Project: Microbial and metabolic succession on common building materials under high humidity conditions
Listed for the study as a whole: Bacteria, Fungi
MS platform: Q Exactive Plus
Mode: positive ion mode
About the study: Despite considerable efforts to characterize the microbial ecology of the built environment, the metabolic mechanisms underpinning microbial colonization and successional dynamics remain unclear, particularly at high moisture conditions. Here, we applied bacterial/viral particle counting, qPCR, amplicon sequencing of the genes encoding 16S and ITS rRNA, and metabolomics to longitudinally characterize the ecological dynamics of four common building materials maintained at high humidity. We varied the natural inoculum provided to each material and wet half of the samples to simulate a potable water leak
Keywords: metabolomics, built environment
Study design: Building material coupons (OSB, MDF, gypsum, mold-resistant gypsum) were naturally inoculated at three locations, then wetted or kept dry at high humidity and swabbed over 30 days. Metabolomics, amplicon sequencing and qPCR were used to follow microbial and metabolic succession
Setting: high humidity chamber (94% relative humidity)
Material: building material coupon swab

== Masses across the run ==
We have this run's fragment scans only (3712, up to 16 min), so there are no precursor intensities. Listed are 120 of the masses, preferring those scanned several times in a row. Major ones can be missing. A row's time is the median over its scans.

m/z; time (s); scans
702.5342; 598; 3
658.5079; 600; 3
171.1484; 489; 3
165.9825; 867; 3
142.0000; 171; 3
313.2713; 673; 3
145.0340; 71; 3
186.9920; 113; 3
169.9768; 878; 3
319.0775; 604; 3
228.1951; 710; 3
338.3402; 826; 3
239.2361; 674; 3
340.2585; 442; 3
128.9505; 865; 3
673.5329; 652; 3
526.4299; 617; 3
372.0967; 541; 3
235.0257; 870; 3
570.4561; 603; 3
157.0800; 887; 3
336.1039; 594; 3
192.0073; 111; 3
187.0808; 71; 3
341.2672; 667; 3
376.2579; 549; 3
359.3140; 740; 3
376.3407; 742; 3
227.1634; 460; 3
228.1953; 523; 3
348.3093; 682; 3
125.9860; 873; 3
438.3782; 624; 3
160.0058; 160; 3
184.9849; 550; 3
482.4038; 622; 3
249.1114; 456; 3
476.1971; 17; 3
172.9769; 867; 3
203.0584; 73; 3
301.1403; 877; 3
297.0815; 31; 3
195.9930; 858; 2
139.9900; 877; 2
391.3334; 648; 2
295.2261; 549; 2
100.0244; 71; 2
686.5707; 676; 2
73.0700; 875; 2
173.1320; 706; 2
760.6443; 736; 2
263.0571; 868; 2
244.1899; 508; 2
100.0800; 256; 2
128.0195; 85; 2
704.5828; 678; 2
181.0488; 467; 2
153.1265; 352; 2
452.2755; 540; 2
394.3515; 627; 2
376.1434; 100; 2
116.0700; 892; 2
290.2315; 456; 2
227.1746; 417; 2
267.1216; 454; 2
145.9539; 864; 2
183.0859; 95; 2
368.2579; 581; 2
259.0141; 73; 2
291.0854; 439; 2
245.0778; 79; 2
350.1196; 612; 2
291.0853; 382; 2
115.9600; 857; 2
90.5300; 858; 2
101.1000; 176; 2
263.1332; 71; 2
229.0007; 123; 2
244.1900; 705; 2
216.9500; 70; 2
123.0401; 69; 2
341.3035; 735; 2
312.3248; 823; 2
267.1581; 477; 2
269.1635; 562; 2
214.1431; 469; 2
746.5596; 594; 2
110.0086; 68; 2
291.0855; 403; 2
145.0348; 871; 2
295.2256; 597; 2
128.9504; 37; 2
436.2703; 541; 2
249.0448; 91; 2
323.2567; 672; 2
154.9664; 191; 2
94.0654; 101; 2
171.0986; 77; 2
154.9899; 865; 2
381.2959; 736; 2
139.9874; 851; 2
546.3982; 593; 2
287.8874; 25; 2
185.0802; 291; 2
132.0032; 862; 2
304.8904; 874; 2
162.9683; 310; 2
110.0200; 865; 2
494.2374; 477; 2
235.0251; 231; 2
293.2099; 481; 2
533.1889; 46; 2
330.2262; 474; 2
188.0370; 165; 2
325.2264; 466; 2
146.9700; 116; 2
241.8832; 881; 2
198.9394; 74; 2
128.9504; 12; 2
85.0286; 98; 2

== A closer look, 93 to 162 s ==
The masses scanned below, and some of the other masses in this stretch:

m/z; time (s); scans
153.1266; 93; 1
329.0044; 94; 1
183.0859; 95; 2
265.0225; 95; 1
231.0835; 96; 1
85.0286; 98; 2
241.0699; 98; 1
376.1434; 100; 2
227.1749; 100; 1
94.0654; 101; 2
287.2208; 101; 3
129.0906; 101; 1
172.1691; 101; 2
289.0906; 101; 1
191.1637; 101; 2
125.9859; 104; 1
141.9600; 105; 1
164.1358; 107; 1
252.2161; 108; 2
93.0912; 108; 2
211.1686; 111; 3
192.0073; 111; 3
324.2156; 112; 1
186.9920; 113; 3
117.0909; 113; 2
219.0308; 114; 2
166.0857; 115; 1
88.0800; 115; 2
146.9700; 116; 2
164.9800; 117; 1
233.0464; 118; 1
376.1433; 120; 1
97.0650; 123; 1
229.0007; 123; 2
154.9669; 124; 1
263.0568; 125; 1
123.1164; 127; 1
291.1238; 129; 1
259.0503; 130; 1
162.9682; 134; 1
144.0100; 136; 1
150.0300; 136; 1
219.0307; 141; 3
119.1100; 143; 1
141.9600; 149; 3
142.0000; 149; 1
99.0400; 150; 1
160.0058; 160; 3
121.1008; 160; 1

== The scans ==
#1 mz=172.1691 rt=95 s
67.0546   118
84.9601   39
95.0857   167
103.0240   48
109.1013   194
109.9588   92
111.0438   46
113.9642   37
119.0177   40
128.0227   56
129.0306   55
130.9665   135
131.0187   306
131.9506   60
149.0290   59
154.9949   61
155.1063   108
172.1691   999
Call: The ion is C10H22NO+.

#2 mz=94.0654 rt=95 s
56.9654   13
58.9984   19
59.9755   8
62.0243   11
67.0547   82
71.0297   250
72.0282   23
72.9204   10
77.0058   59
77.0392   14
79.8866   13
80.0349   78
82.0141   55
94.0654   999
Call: Ion formula probably C6H8N+. Possibly formed in the source.

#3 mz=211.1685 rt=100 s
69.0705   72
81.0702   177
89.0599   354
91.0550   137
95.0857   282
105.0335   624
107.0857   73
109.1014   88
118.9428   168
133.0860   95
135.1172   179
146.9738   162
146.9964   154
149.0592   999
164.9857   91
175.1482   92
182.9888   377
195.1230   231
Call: The ion is C13H23O2+. Much of the strong signal is not assigned to this ion.

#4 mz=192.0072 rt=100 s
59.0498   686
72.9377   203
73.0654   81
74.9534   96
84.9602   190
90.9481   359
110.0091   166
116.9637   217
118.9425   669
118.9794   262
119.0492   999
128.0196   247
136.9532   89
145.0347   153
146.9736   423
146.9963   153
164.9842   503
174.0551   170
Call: Likely inorganic or metal-containing ion. Confidence 0.80.

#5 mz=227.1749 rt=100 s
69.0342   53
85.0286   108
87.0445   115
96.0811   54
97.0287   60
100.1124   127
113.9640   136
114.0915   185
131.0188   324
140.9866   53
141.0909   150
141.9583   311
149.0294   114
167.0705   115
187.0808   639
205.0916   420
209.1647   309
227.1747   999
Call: Ion formula probably C12H23N2O2+. This scan alone may not settle the call. Much of the strong signal is not assigned to this ion.

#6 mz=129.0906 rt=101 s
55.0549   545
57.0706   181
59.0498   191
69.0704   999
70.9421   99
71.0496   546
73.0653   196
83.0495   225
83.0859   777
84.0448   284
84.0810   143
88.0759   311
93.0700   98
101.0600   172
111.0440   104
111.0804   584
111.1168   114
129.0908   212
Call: Losses from the precursor: H2O to 111.0804, CH2O2 to 83.0859, C2H6O to 83.0495, C2H4O2 to 69.0704. Small ions: 101.0600 C5H9O2+, 88.0759 C4H10NO+, 84.0810 C5H10N+, 84.0448 C4H6NO+, 83.0859 C6H11+, 83.0495 C5H7O+, 73.0653 C4H9O+, 71.0496 C4H7O+, 69.0704 C5H9+, 59.0498 C3H7O+, 57.0706 C4H9+, 55.0549 C4H7+. Often a marker: 84.0448 (glutamate or glutamine fragment); isomers are possible. Formula: undetermined. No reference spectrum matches.

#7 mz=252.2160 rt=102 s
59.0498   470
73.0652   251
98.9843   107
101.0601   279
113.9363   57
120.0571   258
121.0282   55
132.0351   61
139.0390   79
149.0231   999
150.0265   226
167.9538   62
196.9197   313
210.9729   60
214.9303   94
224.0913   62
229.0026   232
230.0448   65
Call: Ion formula probably C12H30NO4+. The call may need more than this one scan. Much of the strong signal is not assigned to this ion.

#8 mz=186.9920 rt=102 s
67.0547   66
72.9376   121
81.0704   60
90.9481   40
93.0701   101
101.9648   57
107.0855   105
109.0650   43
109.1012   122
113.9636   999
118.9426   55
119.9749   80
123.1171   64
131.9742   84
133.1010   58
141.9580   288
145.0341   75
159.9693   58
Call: Likely inorganic or metal-containing ion. Confidence 0.80.

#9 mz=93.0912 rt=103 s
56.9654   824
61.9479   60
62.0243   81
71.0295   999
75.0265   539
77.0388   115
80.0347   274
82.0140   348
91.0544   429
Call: Formula: undetermined. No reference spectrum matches.

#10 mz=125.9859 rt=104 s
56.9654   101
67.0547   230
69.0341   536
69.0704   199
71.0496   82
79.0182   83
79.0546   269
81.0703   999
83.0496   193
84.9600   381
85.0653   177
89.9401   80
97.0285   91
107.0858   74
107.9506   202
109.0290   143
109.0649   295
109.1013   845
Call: Small ions: 79.0182 C5H3O+. Formula: undetermined. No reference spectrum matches.

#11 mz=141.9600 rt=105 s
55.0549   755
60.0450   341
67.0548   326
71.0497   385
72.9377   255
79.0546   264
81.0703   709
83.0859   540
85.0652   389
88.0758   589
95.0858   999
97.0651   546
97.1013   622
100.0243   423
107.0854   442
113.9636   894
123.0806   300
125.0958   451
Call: Formula: undetermined. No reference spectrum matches.

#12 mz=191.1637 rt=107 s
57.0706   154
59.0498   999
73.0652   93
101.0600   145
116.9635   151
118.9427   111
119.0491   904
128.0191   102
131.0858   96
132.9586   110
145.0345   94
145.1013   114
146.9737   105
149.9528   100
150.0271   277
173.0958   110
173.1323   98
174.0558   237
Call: C10H23O3+; most likely C10H22O3 as [M+H]+. No structure assigned. Much of the strong signal is not assigned to this ion.

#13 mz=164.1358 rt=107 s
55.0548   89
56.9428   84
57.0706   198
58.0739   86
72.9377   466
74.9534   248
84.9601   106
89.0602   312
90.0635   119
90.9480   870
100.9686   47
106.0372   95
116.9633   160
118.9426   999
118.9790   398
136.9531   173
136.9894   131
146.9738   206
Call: Ion formula probably C8H19O3+. The selected precursor is its M+1 isotope peak.

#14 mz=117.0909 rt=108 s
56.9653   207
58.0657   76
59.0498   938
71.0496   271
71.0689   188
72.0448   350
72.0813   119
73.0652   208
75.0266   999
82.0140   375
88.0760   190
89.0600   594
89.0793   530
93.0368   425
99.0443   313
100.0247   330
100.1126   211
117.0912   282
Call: The ion is C6H13O2+. Much of the strong signal is not assigned to this ion.

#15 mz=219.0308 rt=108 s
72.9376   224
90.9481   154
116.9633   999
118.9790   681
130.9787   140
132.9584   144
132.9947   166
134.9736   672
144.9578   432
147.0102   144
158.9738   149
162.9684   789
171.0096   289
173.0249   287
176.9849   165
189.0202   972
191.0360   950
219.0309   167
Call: Reads as iron adduct ion (FeC7H15O4+). Confidence 0.94.

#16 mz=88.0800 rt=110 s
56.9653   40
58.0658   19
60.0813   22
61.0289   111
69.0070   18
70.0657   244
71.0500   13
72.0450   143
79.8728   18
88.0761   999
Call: Formula: undetermined. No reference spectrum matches.

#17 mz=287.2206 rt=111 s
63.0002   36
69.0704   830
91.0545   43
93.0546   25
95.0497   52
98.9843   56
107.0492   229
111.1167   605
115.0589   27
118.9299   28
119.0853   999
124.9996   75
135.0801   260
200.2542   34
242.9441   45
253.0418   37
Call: Likely 2,2,4-Trimethyl-1,3-pentadienol diisobutyrate, CC(C)C(=O)OCC(C)(C)C(OC(=O)C(C)C)C(C)C (C16H30O4, [M+H]+). Confidence 0.81.
Peaks:
  135.0801 C9H11O+
  119.0853 C9H11+
  111.1167 C8H15+ (C8H16O4 lost)
  107.0492 C7H7O+
  95.0497 C6H7O+
  91.0545 C7H7+
  69.0704 C5H9+
Candidates for C16H30O4 [M+H]+, with the chance of each:
  2,2,4-Trimethyl-1,3-pentadienol diisobutyrate, CC(C)C(=O)OCC(C)(C)C(OC(=O)C(C)C)C(C)C (81%)
  not listed (19%)

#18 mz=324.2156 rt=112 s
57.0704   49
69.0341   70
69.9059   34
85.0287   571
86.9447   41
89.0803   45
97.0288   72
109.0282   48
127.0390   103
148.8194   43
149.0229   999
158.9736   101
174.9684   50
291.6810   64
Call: C18H30NO4+; most likely C18H26O4 as [M+NH4]+. No structure assigned. Confidence 0.75. Class: Benzene and substituted derivatives.
Peaks:
  149.0229 C8H5O3+
  127.0390 C6H7O3+ (C12H23NO lost)
  109.0282 C6H5O2+
  97.0288 C5H5O2+
  85.0287 C4H5O2+
  69.0341 C4H5O+
  57.0704 C4H9+

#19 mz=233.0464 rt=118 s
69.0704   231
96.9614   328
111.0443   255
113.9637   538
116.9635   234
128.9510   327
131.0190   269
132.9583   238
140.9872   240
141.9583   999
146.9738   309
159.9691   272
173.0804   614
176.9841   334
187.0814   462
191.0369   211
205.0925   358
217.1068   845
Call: Losses from the precursor: C2H2O to 191.0369, C4H8 to 176.9841. Small ions: 111.0443 C6H7O2+, 69.0704 C5H9+. Formula: undetermined. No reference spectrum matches.

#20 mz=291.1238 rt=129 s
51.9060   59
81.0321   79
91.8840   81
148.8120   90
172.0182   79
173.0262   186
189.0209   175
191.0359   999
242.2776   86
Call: Ranked ion formulas (unconfirmed): C17H15N4O+ 0.60. Top candidate: [M+H]+ of C17H14N4O. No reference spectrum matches.

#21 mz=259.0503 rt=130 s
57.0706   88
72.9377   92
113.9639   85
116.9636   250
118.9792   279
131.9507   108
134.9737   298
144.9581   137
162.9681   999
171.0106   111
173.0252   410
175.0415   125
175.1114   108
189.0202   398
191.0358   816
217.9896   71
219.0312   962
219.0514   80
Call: Reads as iron adduct ion (FeC9H17NO4+). Confidence 0.93.

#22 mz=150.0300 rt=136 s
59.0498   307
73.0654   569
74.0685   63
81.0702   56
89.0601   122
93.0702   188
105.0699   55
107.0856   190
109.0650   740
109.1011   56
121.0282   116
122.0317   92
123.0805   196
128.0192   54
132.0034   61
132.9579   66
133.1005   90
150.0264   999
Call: Formula: undetermined. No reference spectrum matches.

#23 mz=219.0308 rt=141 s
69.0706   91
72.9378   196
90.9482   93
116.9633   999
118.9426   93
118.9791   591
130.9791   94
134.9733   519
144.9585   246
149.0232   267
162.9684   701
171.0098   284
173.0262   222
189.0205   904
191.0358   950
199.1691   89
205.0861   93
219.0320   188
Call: Reads as iron adduct ion (FeC7H15O4+). Confidence 0.94.

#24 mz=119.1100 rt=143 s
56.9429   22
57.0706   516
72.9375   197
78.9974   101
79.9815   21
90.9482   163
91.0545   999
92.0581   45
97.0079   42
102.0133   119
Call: Formula: undetermined. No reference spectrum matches.

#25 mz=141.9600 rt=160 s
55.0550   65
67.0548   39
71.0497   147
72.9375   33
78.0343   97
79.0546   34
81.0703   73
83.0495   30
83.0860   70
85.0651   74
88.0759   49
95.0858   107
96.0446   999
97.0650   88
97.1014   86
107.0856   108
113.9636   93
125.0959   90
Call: Formula: undetermined. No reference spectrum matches.

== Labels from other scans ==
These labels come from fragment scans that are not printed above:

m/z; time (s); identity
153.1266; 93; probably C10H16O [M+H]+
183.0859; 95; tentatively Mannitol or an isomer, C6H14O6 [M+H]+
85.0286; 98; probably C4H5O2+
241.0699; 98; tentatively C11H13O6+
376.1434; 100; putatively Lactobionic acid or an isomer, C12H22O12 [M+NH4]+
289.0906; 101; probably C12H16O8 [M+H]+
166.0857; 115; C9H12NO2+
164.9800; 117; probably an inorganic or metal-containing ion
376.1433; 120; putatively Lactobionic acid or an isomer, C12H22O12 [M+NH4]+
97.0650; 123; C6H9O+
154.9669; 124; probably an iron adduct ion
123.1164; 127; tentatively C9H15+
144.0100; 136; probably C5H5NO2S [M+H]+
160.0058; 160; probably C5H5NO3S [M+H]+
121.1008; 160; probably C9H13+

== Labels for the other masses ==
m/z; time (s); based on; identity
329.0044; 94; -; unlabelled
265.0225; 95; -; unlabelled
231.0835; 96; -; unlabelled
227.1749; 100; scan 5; tentatively C12H23N2O2+ (the spectrum may be mixed)
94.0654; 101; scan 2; tentatively C6H8N+
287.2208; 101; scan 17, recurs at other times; likely 2,2,4-Trimethyl-1,3-pentadienol diisobutyrate, C16H30O4 [M+H]+, usually a lab contaminant (perhaps background, or a peak's tail)
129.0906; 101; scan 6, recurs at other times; unlabelled (perhaps background, or a peak's tail)
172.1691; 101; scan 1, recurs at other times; probably C10H22NO+ (perhaps background, or a peak's tail)
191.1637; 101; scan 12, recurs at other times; probably C10H22O3 [M+H]+ (the spectrum may be mixed) (perhaps background, or a peak's tail)
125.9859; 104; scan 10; unlabelled
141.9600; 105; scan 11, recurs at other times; unlabelled (perhaps background, or a peak's tail)
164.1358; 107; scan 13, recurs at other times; perhaps an isotope peak of C8H19O3+ (perhaps background, or a peak's tail)
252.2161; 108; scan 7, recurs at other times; tentatively C12H30NO4+ (the spectrum may be mixed) (perhaps background, or a peak's tail)
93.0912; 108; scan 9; unlabelled
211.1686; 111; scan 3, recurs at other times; probably C13H23O2+ (the spectrum may be mixed) (perhaps background, or a peak's tail)
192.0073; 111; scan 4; probably an inorganic or metal-containing ion
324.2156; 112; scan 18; probably C18H26O4 [M+NH4]+
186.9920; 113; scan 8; probably an inorganic or metal-containing ion
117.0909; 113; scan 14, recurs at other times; probably C6H13O2+ (the spectrum may be mixed) (perhaps background, or a peak's tail)
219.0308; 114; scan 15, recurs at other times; probably an iron adduct ion (perhaps background, or a peak's tail)
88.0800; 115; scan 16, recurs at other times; unlabelled (perhaps background, or a peak's tail)
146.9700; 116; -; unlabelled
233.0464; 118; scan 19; unlabelled
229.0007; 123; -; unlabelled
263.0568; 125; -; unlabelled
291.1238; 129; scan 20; unlabelled
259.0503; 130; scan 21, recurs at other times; probably an iron adduct ion (perhaps background, or a peak's tail)
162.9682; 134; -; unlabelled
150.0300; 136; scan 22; unlabelled
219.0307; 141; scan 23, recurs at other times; probably an iron adduct ion (perhaps background, or a peak's tail)
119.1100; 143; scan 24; unlabelled
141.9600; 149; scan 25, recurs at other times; unlabelled (perhaps background, or a peak's tail)
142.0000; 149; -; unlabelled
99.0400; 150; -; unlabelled